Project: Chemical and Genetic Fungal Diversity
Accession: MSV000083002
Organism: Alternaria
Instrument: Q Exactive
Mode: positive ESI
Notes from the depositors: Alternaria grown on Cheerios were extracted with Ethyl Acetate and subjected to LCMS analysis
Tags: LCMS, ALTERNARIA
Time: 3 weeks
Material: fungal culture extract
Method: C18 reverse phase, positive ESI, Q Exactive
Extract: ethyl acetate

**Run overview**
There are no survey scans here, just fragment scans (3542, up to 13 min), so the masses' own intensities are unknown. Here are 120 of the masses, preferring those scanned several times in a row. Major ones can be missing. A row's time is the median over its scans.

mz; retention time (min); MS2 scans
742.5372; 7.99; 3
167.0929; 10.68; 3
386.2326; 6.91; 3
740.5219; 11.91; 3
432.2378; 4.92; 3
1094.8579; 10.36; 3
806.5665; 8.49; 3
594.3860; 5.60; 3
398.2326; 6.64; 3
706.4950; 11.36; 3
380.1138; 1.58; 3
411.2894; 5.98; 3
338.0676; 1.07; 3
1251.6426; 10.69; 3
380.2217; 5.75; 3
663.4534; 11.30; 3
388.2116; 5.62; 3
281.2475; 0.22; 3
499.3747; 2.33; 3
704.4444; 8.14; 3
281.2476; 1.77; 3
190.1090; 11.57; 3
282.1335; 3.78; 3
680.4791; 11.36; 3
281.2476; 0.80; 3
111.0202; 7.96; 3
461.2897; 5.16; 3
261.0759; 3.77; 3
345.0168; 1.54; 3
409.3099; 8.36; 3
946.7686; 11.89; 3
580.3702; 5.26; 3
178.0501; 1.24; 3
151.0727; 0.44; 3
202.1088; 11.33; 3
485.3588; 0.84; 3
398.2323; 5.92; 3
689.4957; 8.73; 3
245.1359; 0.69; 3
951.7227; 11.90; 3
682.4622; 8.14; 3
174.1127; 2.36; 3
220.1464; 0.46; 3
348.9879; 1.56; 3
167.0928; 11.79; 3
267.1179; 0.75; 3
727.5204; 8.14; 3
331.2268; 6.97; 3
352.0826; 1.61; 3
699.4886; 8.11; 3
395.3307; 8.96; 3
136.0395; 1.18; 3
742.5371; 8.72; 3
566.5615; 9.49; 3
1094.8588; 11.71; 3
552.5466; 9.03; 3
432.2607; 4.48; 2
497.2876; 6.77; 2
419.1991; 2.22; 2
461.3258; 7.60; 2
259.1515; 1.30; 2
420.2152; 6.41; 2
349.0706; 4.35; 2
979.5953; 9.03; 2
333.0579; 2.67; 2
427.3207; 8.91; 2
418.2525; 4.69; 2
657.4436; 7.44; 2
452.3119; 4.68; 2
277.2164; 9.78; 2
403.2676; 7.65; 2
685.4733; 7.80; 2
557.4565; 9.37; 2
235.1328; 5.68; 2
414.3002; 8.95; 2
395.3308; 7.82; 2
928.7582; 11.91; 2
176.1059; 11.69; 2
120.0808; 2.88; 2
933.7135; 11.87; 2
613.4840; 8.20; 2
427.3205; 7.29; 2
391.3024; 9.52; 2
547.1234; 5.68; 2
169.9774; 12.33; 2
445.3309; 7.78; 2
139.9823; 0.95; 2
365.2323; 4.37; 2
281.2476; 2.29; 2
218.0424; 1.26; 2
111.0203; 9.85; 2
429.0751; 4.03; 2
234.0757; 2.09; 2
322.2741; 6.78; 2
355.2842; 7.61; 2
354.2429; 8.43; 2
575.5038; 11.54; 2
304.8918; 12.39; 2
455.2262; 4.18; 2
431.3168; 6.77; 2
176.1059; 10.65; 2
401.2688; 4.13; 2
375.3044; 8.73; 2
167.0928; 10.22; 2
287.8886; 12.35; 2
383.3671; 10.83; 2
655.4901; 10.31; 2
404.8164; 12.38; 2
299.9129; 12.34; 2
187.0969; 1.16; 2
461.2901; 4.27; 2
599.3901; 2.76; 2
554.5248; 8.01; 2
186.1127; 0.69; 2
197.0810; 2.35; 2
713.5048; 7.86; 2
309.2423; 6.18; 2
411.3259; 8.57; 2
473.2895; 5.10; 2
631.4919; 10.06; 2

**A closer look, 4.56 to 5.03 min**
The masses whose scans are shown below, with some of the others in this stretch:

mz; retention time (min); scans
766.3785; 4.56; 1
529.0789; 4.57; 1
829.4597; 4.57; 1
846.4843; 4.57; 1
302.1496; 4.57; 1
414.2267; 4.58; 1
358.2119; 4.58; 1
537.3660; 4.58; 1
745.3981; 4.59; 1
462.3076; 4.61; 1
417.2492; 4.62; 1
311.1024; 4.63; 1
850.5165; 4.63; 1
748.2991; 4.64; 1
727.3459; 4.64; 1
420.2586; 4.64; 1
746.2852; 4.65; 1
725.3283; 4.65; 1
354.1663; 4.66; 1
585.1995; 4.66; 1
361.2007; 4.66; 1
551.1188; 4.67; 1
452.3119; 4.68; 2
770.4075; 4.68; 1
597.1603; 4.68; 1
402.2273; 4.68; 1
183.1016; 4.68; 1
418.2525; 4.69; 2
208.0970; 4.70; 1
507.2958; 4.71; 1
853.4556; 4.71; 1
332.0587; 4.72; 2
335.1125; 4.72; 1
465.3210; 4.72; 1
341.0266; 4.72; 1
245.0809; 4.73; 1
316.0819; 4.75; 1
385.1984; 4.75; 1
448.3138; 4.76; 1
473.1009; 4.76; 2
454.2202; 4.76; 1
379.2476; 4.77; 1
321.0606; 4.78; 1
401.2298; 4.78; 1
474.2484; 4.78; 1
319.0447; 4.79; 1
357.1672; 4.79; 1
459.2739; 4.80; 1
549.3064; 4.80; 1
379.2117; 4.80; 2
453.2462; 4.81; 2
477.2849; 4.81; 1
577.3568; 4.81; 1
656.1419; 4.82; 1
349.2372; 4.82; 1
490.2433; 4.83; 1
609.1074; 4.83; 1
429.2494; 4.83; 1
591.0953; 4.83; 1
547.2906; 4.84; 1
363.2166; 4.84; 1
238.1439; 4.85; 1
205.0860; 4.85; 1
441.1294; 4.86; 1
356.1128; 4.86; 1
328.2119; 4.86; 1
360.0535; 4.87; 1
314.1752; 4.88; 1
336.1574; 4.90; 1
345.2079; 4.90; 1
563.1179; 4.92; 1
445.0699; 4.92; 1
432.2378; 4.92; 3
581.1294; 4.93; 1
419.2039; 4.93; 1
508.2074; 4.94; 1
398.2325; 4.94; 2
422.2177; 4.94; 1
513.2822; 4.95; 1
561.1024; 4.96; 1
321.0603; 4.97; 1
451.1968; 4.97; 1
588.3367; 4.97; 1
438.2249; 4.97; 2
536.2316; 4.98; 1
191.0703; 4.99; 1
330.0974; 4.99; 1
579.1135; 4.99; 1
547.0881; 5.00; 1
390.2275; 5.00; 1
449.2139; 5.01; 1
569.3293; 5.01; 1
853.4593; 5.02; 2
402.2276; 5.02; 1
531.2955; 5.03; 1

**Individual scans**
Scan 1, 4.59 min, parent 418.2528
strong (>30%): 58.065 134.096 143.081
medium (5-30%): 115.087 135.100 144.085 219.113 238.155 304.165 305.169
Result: Likely formula C22H32N4O4 ([M+H]+, ion C22H33N4O4+). Likely class: Carboxylic acids and derivatives. The selected precursor is its M+1 isotope peak.

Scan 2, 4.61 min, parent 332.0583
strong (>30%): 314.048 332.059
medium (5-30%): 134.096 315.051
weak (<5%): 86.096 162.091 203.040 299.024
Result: Best ion formula, uncertain: C16H14NO5S+.
Chance of each structure for C16H13NO5S [M+H]+:
Altenusinoide B, COc1cc(O)c(C(=O)O)c(-c2cc(O)c3ncsc3c2C)c1: 17%
Altenusinoide A, COc1cc(O)c(C(=O)O)c(-c2c(C)cc(O)c3ncsc23)c1: 10%
none of these: 73%
Peaks:
314.048 = C16H12NO4S+ loss of H2O
332.059 = precursor

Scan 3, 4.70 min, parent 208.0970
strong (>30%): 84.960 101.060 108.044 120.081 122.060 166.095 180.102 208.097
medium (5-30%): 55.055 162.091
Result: Ion formula C11H14NO3+; adduct and structure open.
Chance of each structure:
5-[2-formyl-5-(hydroxymethyl)pyrrol-1-yl]pentanoic acid, O=Cc1ccc(CO)n1CCCCC(=O)O as [M+H-H2O]+ (in silico): 6%
CC(C)C1C(=O)OCc2ccc(C=O)n21 as [M+H]+: 6%
CC(CC(=O)O)Cn1c(C=O)ccc1CO as [M+H-H2O]+ (in silico): 3%
none of these: 85%
Peaks:
55.055 = C4H7+
101.060 = C5H9O2+
108.044 = C6H6NO+
120.081 = C8H10N+ loss of C3H4O3
122.060 = C7H8NO+ loss of C4H6O2
162.091 = C10H12NO+ loss of CH2O2
180.102 = C10H14NO2+ loss of CO
208.097 = precursor

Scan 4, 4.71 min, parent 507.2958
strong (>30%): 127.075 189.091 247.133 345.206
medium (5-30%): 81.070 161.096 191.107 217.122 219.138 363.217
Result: Ion formula C28H43O8+; adduct and structure open.
Peaks:
81.070 = C6H9+
127.075 = C7H11O2+
161.096 = C11H13O+
189.091 = C12H13O2+
191.107 = C12H15O2+
217.122 = C14H17O2+
219.138 = C14H19O2+
247.133 = C15H19O3+
345.206 = C21H29O4+
363.217 = C21H31O5+

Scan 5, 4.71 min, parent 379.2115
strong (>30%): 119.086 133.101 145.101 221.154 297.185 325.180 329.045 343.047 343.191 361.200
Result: Likely formula C21H30O6 ([M+H]+, ion C21H31O6+).
Chance of each structure for C21H30O6 [M+H]+:
Tricycloalterfurene F, CC(=CC1CC2(C)OC3=C(CC2O1)C(=O)C(O)CC3)CCCC(C)C(=O)O: 7%
Tricycloalterfurene E, CC(=CC1CC2(C)OC3=C(CC2O1)C(=O)CCC3O)CCCC(C)C(=O)O: 4%
C=CC1(C)C(C(C)(C)C(=O)O)CC(O)C2(C)OC3=C(CC12)C(=O)CC(C)O3: 3%
none of these: 86%
Peaks:
119.086 = C9H11+
133.101 = C10H13+
145.101 = C11H13+
221.154 = C14H21O2+
297.185 = C20H25O2+
325.180 = C21H25O3+ loss of 3 H2O
343.191 = C21H27O4+ loss of 2 H2O
361.200 = C21H29O5+ loss of H2O

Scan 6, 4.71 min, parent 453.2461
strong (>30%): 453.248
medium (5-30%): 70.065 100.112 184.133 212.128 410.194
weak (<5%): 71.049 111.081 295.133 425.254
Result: Fragments with one fitting formula: 111.081 C7H11O+, 100.112 C6H14N+, 71.049 C4H7O+, 70.065 C4H8N+. Possible markers: 70.065 (proline immonium). Formula: undetermined. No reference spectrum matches.

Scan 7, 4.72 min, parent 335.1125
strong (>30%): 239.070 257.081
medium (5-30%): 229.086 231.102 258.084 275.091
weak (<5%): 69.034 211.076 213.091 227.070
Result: Likely formula C17H18O7 ([M+H]+, ion C17H19O7+).
Peaks:
213.091 = C14H13O2+
227.070 = C14H11O3+
229.086 = C14H13O3+
231.102 = C14H15O3+
239.070 = C15H11O3+
257.081 = C15H13O4+ loss of C2H6O3
275.091 = C15H15O5+ loss of C2H4O2

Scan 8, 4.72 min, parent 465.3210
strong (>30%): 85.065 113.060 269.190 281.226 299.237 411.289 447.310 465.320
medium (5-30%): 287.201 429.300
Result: Likely formula C27H44O6 ([M+H]+, ion C27H45O6+). Likely class: Steroids and steroid derivatives.
Peaks:
85.065 = C5H9O+
113.060 = C6H9O2+
287.201 = C19H27O2+
299.237 = C21H31O+
411.289 = C27H39O3+ loss of 3 H2O
429.300 = C27H41O4+ loss of 2 H2O
447.310 = C27H43O5+ loss of H2O
465.320 = precursor

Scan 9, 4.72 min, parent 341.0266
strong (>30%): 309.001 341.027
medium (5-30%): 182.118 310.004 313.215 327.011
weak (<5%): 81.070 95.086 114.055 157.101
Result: Likely formula C15H10O8 ([M+Na]+, ion C15H10NaO8+).
Chance of each structure for C15H10O8 [M+Na]+:
Lateropyrone, COC(=O)c1oc(=O)c2c(O)c3c(=O)cc(C)oc3cc2c1O: 23%
4-O-Carbomethoxylamellicolic anhydride, COC(=O)c1c(O)c2c3c(c(O)cc(O)c3c1C)C(=O)OC2=O: 15%
none of these: 62%
Peaks:
327.011 = C14H8NaO8+ loss of CH2
341.027 = precursor

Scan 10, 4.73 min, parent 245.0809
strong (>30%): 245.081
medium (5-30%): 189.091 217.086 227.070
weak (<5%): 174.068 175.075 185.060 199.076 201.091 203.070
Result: Ion formula C14H13O4+; adduct and structure open.
Peaks:
174.068 = C11H10O2+•
175.075 = C11H11O2+ loss of C3H2O2
185.060 = C12H9O2+ loss of C2H4O2
189.091 = C12H13O2+ loss of C2O2
199.076 = C13H11O2+ loss of CH2O2
201.091 = C13H13O2+ loss of CO2
203.070 = C12H11O3+ loss of C2H2O
217.086 = C13H13O3+ loss of CO
227.070 = C14H11O3+ loss of H2O
245.081 = precursor

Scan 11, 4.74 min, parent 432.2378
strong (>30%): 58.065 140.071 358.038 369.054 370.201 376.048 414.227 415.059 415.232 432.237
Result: Best ion formula, uncertain: C24H34NO6+.
Peaks:
58.065 = C3H8N+
140.071 = C7H10NO2+
370.201 = C22H28NO4+ loss of C2H6O2
414.227 = C24H32NO5+ loss of H2O
432.237 = precursor

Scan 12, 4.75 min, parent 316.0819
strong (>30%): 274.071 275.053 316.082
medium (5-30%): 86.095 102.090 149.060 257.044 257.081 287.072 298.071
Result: Best ion formula, uncertain: C16H14NO6+.
Peaks:
149.060 = C9H9O2+
257.044 = C14H9O5+ loss of C2H5NO
257.081 = C15H13O4+ loss of CHNO2
274.071 = C14H12NO5+ loss of C2H2O
298.071 = C16H12NO5+ loss of H2O
316.082 = precursor

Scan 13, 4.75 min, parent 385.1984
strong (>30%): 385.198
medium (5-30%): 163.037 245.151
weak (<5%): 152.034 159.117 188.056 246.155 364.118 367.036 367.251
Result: Likely formula C21H30O5 ([M+Na]+, ion C21H30NaO5+).
Peaks:
159.117 = C12H15+
163.037 = C7H8NaO3+
245.151 = C14H22NaO2+
385.198 = precursor

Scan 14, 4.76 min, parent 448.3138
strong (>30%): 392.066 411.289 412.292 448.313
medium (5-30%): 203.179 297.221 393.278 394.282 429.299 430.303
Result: Best ion formula, uncertain: C27H43O5+. The selected precursor is its M+1 isotope peak.

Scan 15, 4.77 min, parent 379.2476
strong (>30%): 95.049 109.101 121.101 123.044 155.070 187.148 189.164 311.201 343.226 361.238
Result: Ion formula C22H35O5+; adduct and structure open. Likely class: Prenol lipids.
Peaks:
95.049 = C6H7O+
109.101 = C8H13+
121.101 = C9H13+
123.044 = C7H7O2+
155.070 = C8H11O3+
187.148 = C14H19+
189.164 = C14H21+
311.201 = C21H27O2+
343.226 = C22H31O3+ loss of 2 H2O
361.238 = C22H33O4+ loss of H2O

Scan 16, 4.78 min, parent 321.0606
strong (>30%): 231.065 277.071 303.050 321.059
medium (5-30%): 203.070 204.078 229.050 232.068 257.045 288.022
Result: [M+H]+ of C15H12O8; a weak lead is alternarian acid, COc1cc(O)c(C(=O)O)c(-c2c(C)cc(C(=O)O)oc2=O)c1 or something close to it.
Chance of each structure for C15H12O8 [M+H]+:
alternarian acid, COc1cc(O)c(C(=O)O)c(-c2c(C)cc(C(=O)O)oc2=O)c1: 10%
Alternatain B, COc1cc(O)c(C(=O)O)c(-c2cc(=O)oc(C(=O)O)c2C)c1: 5%
none of these: 85%
Peaks:
203.070 = C12H11O3+
229.050 = C13H9O4+ loss of C2H4O4
231.065 = C13H11O4+ loss of C2H2O4
257.045 = C14H9O5+ loss of CH2O2 + H2O
277.071 = C14H13O6+ loss of CO2
303.050 = C15H11O7+ loss of H2O
321.059 = precursor

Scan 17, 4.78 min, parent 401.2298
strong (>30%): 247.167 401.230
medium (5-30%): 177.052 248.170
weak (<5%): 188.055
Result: Likely formula C22H34O5 ([M+Na]+, ion C22H34NaO5+). Likely class: Prenol lipids.
Chance of each structure for C22H34O5 [M+Na]+:
Tricycloalternarene 7b, COC1CCC2=C(CC3C(C(C)CCC(O)C(C)(C)O)=CCC3(C)O2)C1=O: 9%
Tricycloalternarene 7a, COC1CCC(=O)C2=C1OC1(C)CC=C(C(C)CCC(O)C(C)(C)O)C1C2: 7%
none of these: 84%
Peaks:
177.052 = C8H10NaO3+
247.167 = C14H24NaO2+
401.230 = precursor

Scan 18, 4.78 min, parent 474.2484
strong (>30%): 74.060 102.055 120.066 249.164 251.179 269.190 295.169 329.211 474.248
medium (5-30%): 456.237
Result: Best ion formula, uncertain: C26H36NO7+.
Peaks:
74.060 = C3H8NO+
102.055 = C4H8NO2+
120.066 = C4H10NO3+
249.164 = C19H21+
251.179 = C19H23+
269.190 = C19H25O+
295.169 = C20H23O2+
329.211 = C21H29O3+
456.237 = C26H34NO6+ loss of H2O
474.248 = precursor

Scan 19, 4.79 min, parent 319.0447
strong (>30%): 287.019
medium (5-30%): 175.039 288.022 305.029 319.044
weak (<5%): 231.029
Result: Appears at about the same time as scan 9, and the two masses fit one molecule, C15H10O8, as [M+Na]+ there and [M+H]+ here. That would make the ion C15H11O8+.
Peaks:
175.039 = C10H7O3+
305.029 = C14H9O8+ loss of CH2
319.044 = precursor

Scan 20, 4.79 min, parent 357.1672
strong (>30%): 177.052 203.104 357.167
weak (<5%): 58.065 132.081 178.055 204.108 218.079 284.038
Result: Likely formula C19H26O5 ([M+Na]+, ion C19H26NaO5+).
Peaks:
177.052 = C8H10NaO3+
203.104 = C11H16NaO2+
357.167 = precursor

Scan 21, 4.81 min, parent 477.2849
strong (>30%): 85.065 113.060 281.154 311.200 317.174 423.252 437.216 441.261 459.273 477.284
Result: Ion formula C27H41O7+; adduct and structure open.
Peaks:
85.065 = C5H9O+
113.060 = C6H9O2+
311.200 = C21H27O2+
317.174 = C19H25O4+
423.252 = C27H35O4+ loss of 3 H2O
459.273 = C27H39O6+ loss of H2O
477.284 = precursor

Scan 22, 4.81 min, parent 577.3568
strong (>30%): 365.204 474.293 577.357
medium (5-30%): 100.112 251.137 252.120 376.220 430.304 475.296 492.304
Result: Likely formula C28H50N4O7 ([M+Na]+, ion C28H50N4NaO7+).
Peaks:
100.112 = C6H14N+
251.137 = C11H20N2NaO3+
252.120 = C11H19NNaO4+
376.220 = C18H31N3NaO4+
430.304 = C23H41N3NaO3+
474.293 = C24H41N3NaO5+
492.304 = C24H43N3NaO6+ loss of C4H7NO
577.357 = precursor

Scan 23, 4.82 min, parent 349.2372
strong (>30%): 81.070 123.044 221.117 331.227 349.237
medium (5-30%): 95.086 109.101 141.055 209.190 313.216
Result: Ion formula C21H33O4+; adduct and structure open. Likely class: Prenol lipids.
Peaks:
81.070 = C6H9+
95.086 = C7H11+
109.101 = C8H13+
123.044 = C7H7O2+
141.055 = C7H9O3+
209.190 = C14H25O+
221.117 = C13H17O3+
313.216 = C21H29O2+ loss of 2 H2O
331.227 = C21H31O3+ loss of H2O
349.237 = precursor

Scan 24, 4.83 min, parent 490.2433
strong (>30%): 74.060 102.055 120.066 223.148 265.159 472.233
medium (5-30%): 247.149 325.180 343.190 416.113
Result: Likely formula C26H35NO8 ([M+H]+, ion C26H36NO8+).
Peaks:
74.060 = C3H8NO+
102.055 = C4H8NO2+
120.066 = C4H10NO3+
223.148 = C17H19+
247.149 = C19H19+
265.159 = C19H21O+
325.180 = C21H25O3+
343.190 = C21H27O4+
472.233 = C26H34NO7+ loss of H2O

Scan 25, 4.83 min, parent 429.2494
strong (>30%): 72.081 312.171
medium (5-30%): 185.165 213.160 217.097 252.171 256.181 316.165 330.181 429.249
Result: Level 3: related to the [M+H]+ ion of Tentoxin, CC(C)CC1NC(=O)C(C)N(C)C(=O)CNC(=O)C(=Cc2ccccc2)N(C)C1=O, with +CH2 (+14.0157 Da). (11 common, 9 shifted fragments) So [M+H]+ of C23H32N4O4. The scaffold is a hypothesis.
Peaks:
72.081 = C4H10N+
185.165 = C10H21N2O+
213.160 = C11H21N2O2+
217.097 = C12H13N2O2+
252.171 = C13H22N3O2+
256.181 = C16H22N3+
312.171 = C18H22N3O2+
316.165 = C17H22N3O3+
330.181 = C18H24N3O3+ loss of C5H9NO
429.249 = precursor

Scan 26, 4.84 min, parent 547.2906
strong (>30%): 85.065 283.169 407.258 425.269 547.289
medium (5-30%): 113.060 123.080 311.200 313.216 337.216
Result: Best ion formula, uncertain: C30H43O9+.
Peaks:
85.065 = C5H9O+
113.060 = C6H9O2+
123.080 = C8H11O+
283.169 = C19H23O2+
311.200 = C21H27O2+
313.216 = C21H29O2+
337.216 = C23H29O2+
407.258 = C27H35O3+
425.269 = C27H37O4+
547.289 = precursor

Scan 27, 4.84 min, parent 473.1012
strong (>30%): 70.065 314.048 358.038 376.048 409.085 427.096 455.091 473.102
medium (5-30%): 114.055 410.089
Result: Likely formula C22H20N2O8S ([M+H]+, ion C22H21N2O8S+).
Peaks:
70.065 = C4H8N+
114.055 = C5H8NO2+
314.048 = C16H12NO4S+
358.038 = C17H12NO6S+
376.048 = C17H14NO7S+ loss of C5H7NO
409.085 = C21H17N2O5S+ loss of CH2O2 + H2O
427.096 = C21H19N2O6S+ loss of CH2O2
455.091 = C22H19N2O7S+ loss of H2O
473.102 = precursor

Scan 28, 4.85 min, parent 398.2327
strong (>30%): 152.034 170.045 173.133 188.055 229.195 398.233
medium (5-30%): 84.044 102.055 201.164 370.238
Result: Likely formula C24H31NO4 ([M+H]+, ion C24H32NO4+). Likely class: Pyrrolines.
Chance of each structure for C24H31NO4 [M+H]+:
Altercrasin E, CC=CC1C=C2C=CC3CC(C)CCC3C2(C)C(=O)C12C(=O)NC(C(C)O)C2=O: 15%
CC=CC=CC1C=CC2CC(C)C=CC2C1(C)C(O)=C1C(=O)NC(C(C)O)C1=O (in silico): 10%
none of these: 75%
Peaks:
84.044 = C4H6NO+
102.055 = C4H8NO2+
152.034 = C7H6NO3+
170.045 = C7H8NO4+
173.133 = C13H17+
201.164 = C15H21+
229.195 = C17H25+
370.238 = C23H32NO3+ loss of CO
398.233 = precursor

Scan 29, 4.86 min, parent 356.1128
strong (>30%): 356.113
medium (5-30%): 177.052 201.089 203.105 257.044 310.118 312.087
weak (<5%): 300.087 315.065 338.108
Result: Best ion formula, uncertain: C19H18NO6+. This ion alone may not settle the call.

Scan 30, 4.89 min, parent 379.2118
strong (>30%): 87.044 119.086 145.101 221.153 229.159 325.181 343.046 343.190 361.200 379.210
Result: Ion formula C21H31O6+; adduct and structure open.
Peaks:
87.044 = C4H7O2+
119.086 = C9H11+
145.101 = C11H13+
221.153 = C14H21O2+
229.159 = C16H21O+
325.181 = C21H25O3+ loss of 3 H2O
343.190 = C21H27O4+ loss of 2 H2O
361.200 = C21H29O5+ loss of H2O
379.210 = precursor

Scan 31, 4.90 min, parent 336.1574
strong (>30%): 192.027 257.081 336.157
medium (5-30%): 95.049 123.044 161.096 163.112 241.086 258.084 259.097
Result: Fragments with one fitting formula: 163.112 C11H15O+, 123.044 C7H7O2+, 95.049 C6H7O+. Formula: undetermined. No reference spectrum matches.

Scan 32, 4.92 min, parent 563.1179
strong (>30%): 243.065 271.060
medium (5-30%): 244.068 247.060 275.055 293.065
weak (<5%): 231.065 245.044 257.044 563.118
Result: Best ion formula, uncertain: C29H23O12+.
Peaks:
243.065 = C14H11O4+
245.044 = C13H9O5+
247.060 = C13H11O5+
257.044 = C14H9O5+
271.060 = C15H11O5+
275.055 = C14H11O6+
293.065 = C14H13O7+
563.118 = precursor

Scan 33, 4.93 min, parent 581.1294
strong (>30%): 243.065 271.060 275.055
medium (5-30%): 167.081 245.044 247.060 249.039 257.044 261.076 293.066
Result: Best ion formula, uncertain: C29H25O13+.
Peaks:
243.065 = C14H11O4+
245.044 = C13H9O5+
247.060 = C13H11O5+
249.039 = C12H9O6+
257.044 = C14H9O5+
261.076 = C14H13O5+
271.060 = C15H11O5+
275.055 = C14H11O6+
293.066 = C14H13O7+

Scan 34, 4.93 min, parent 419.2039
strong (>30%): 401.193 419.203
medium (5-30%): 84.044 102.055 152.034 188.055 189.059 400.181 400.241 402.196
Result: Ion formula C21H32NaO7+; adduct and structure open. A better scan would help confirm this.

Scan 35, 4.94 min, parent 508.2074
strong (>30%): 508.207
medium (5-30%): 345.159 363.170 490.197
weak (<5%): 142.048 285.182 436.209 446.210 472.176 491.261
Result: Neutral losses: H2O to 490.197. Tentative formulas, best first: C24H36ClNNaO7+, score 0.08. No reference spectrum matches.

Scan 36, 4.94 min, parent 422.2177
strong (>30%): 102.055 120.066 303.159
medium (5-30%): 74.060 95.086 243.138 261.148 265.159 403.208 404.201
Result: Likely formula C22H31NO7 ([M+H]+, ion C22H32NO7+). Likely class: Carboxylic acids and derivatives.
Peaks:
74.060 = C3H8NO+
95.086 = C7H11+
102.055 = C4H8NO2+
120.066 = C4H10NO3+
243.138 = C16H19O2+
261.148 = C16H21O3+
265.159 = C19H21O+
303.159 = C18H23O4+

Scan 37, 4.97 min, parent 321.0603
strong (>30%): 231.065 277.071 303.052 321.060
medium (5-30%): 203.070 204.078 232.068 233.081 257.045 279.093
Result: [M+H]+ of C15H12O8; a weak lead is alternarian acid, COc1cc(O)c(C(=O)O)c(-c2c(C)cc(C(=O)O)oc2=O)c1 or something close to it.
Chance of each structure for C15H12O8 [M+H]+:
alternarian acid, COc1cc(O)c(C(=O)O)c(-c2c(C)cc(C(=O)O)oc2=O)c1: 10%
Alternatain B, COc1cc(O)c(C(=O)O)c(-c2cc(=O)oc(C(=O)O)c2C)c1: 5%
none of these: 85%
Peaks:
203.070 = C12H11O3+
231.065 = C13H11O4+ loss of C2H2O4
233.081 = C13H13O4+ loss of C2O4
257.045 = C14H9O5+ loss of CH2O2 + H2O
277.071 = C14H13O6+ loss of CO2
321.060 = precursor

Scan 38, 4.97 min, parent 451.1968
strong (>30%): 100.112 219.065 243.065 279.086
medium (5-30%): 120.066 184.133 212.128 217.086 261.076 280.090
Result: Best ion formula, uncertain: C23H31O9+. This ion alone may not settle the call.
Peaks:
217.086 = C13H13O3+
219.065 = C12H11O4+
243.065 = C14H11O4+
261.076 = C14H13O5+
279.086 = C14H15O6+

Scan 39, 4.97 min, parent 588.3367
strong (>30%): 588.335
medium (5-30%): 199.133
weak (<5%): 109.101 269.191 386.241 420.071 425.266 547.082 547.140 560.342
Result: Likely formula C28H47N5O7 ([M+Na]+, ion C28H47N5NaO7+). A better scan would help confirm this.
Peaks:
109.101 = C8H13+
199.133 = C11H19O3+
269.191 = C19H25O+
386.241 = C20H33N3NaO3+
560.342 = C27H47N5NaO6+ loss of CO
588.335 = precursor

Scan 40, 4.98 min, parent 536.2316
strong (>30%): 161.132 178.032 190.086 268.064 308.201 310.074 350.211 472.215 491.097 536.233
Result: Best ion formula, uncertain: C27H38NO8S+.
Peaks:
161.132 = C12H17+
178.032 = C9H8NOS+
190.086 = C11H12NO2+
268.064 = C12H14NO4S+
308.201 = C21H26NO+
310.074 = C14H16NO5S+
350.211 = C23H28NO2+
472.215 = C26H34NO5S+ loss of CH2O2 + H2O
536.233 = precursor

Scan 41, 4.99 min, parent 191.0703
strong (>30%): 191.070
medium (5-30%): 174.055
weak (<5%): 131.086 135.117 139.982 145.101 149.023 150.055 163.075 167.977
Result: Ion formula C11H11O3+; adduct and structure open. A better scan would help confirm this.

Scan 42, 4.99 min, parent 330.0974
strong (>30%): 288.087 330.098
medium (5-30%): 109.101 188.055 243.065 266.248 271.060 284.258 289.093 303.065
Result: Likely formula C17H15NO6 ([M+H]+, ion C17H16NO6+).
Peaks:
188.055 = C7H10NO5+
243.065 = C14H11O4+ loss of C3H5NO2
271.060 = C15H11O5+ loss of C2H5NO
288.087 = C15H14NO5+ loss of C2H2O
330.098 = precursor

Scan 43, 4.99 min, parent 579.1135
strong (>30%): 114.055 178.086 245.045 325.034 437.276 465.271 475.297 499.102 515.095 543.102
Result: Fragments with one fitting formula: 114.055 C5H8NO2+. Formula: undetermined. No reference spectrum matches.

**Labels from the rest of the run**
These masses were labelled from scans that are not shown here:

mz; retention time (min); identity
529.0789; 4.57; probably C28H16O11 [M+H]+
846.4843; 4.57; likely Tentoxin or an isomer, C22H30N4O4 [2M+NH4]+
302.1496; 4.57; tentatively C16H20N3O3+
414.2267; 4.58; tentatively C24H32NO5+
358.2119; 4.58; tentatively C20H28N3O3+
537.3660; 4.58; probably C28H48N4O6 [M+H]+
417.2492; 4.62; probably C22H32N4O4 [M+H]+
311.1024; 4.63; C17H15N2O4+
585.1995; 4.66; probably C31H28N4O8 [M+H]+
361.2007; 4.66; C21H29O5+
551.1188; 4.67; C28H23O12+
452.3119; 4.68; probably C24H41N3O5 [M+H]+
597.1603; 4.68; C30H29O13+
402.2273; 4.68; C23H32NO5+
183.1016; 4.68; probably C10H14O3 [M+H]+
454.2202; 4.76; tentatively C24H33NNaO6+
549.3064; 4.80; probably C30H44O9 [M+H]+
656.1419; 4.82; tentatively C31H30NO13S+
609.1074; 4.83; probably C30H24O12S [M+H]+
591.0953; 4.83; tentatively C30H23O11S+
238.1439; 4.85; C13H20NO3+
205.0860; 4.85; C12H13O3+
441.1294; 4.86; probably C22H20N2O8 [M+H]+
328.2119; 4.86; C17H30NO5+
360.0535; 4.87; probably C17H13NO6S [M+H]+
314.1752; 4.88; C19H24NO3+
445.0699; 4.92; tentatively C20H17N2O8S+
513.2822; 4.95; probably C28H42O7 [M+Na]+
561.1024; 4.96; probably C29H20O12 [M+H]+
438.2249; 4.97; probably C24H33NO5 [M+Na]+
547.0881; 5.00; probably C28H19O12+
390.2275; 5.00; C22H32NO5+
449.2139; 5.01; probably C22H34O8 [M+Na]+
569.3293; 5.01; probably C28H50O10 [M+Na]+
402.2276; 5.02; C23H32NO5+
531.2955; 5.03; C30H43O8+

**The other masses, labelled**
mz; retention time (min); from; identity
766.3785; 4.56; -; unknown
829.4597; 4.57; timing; probably [2M+H]+ of the molecule that gives 846.4843 (likely Tentoxin or an isomer)
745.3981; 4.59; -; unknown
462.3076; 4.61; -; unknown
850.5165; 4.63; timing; probably [2M+NH4]+ of the molecule that gives 417.2492 (C22H32N4O4)
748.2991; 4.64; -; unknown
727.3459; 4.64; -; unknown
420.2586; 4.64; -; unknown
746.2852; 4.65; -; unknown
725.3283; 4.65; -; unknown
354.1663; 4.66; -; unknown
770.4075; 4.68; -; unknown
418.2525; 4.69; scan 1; perhaps an isotope peak of C22H33N4O4+
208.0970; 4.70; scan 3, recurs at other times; C11H14NO3+ (perhaps background, or a peak's tail)
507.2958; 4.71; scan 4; C28H43O8+
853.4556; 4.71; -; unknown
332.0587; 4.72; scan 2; tentatively C16H14NO5S+
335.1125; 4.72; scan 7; probably C17H18O7 [M+H]+
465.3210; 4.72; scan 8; probably C27H44O6 [M+H]+
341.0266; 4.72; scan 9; probably C15H10O8 [M+Na]+
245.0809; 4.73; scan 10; C14H13O4+
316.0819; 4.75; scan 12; tentatively C16H14NO6+
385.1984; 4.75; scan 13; probably C21H30O5 [M+Na]+
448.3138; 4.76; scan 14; perhaps an isotope peak of C27H43O5+
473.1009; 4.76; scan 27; probably C22H20N2O8S [M+H]+
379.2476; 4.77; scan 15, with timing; probably [M+H]+ of the molecule that gives 401.2298 (C22H34O5)
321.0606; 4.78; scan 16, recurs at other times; tentatively alternarian acid or an isomer, C15H12O8 [M+H]+ (perhaps background, or a peak's tail)
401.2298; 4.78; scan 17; probably C22H34O5 [M+Na]+
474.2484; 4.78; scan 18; tentatively C26H36NO7+
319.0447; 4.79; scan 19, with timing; probably [M+H]+ of the molecule that gives 341.0266 (C15H10O8)
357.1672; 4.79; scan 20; probably C19H26O5 [M+Na]+
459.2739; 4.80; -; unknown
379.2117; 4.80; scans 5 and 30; probably C21H30O6 [M+H]+
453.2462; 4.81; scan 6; unknown
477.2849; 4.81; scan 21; C27H41O7+
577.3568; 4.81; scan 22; probably C28H50N4O7 [M+Na]+
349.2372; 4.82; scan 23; C21H33O4+
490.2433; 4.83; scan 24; probably C26H35NO8 [M+H]+
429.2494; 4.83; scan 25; probably C23H32N4O4 [M+H]+
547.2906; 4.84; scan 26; tentatively C30H43O9+
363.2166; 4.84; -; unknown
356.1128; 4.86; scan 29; tentatively C19H18NO6+
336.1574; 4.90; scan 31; unknown
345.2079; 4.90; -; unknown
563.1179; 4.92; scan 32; tentatively C29H23O12+
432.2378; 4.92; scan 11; tentatively C24H34NO6+
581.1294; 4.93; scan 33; tentatively C29H25O13+
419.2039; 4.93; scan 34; probably C21H32NaO7+
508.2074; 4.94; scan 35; unknown
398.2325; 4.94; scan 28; probably C24H31NO4 [M+H]+
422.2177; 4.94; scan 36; probably C22H31NO7 [M+H]+
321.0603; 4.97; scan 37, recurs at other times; tentatively alternarian acid or an isomer, C15H12O8 [M+H]+ (perhaps background, or a peak's tail)
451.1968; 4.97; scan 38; tentatively C23H31O9+
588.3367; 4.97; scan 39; probably C28H47N5O7 [M+Na]+
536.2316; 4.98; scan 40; tentatively C27H38NO8S+
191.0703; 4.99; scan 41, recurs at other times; probably C11H11O3+ (perhaps background, or a peak's tail)
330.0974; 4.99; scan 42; probably C17H15NO6 [M+H]+
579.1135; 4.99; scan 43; unknown
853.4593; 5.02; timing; probably [2M+Na]+ of the molecule that gives 438.2249 (C24H33NO5)

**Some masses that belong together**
- At 4.57 min, 2 masses probably come from one molecule, likely Tentoxin or an isomer (C22H30N4O4): 846.4843 [2M+NH4]+ and 829.4597 [2M+H]+.
- At 4.62 min, 2 masses probably come from one molecule, C22H32N4O4: 417.2492 [M+H]+ and 850.5165 [2M+NH4]+.
- At 4.72 min, 2 masses probably come from one molecule, C15H10O8: 341.0266 [M+Na]+ and 319.0447 [M+H]+.
- At 4.78 min, 2 masses probably come from one molecule, C22H34O5: 401.2298 [M+Na]+ and 379.2476 [M+H]+.
- At 4.97 min, 2 masses probably come from one molecule, C24H33NO5: 438.2249 [M+Na]+ and 853.4593 [2M+Na]+.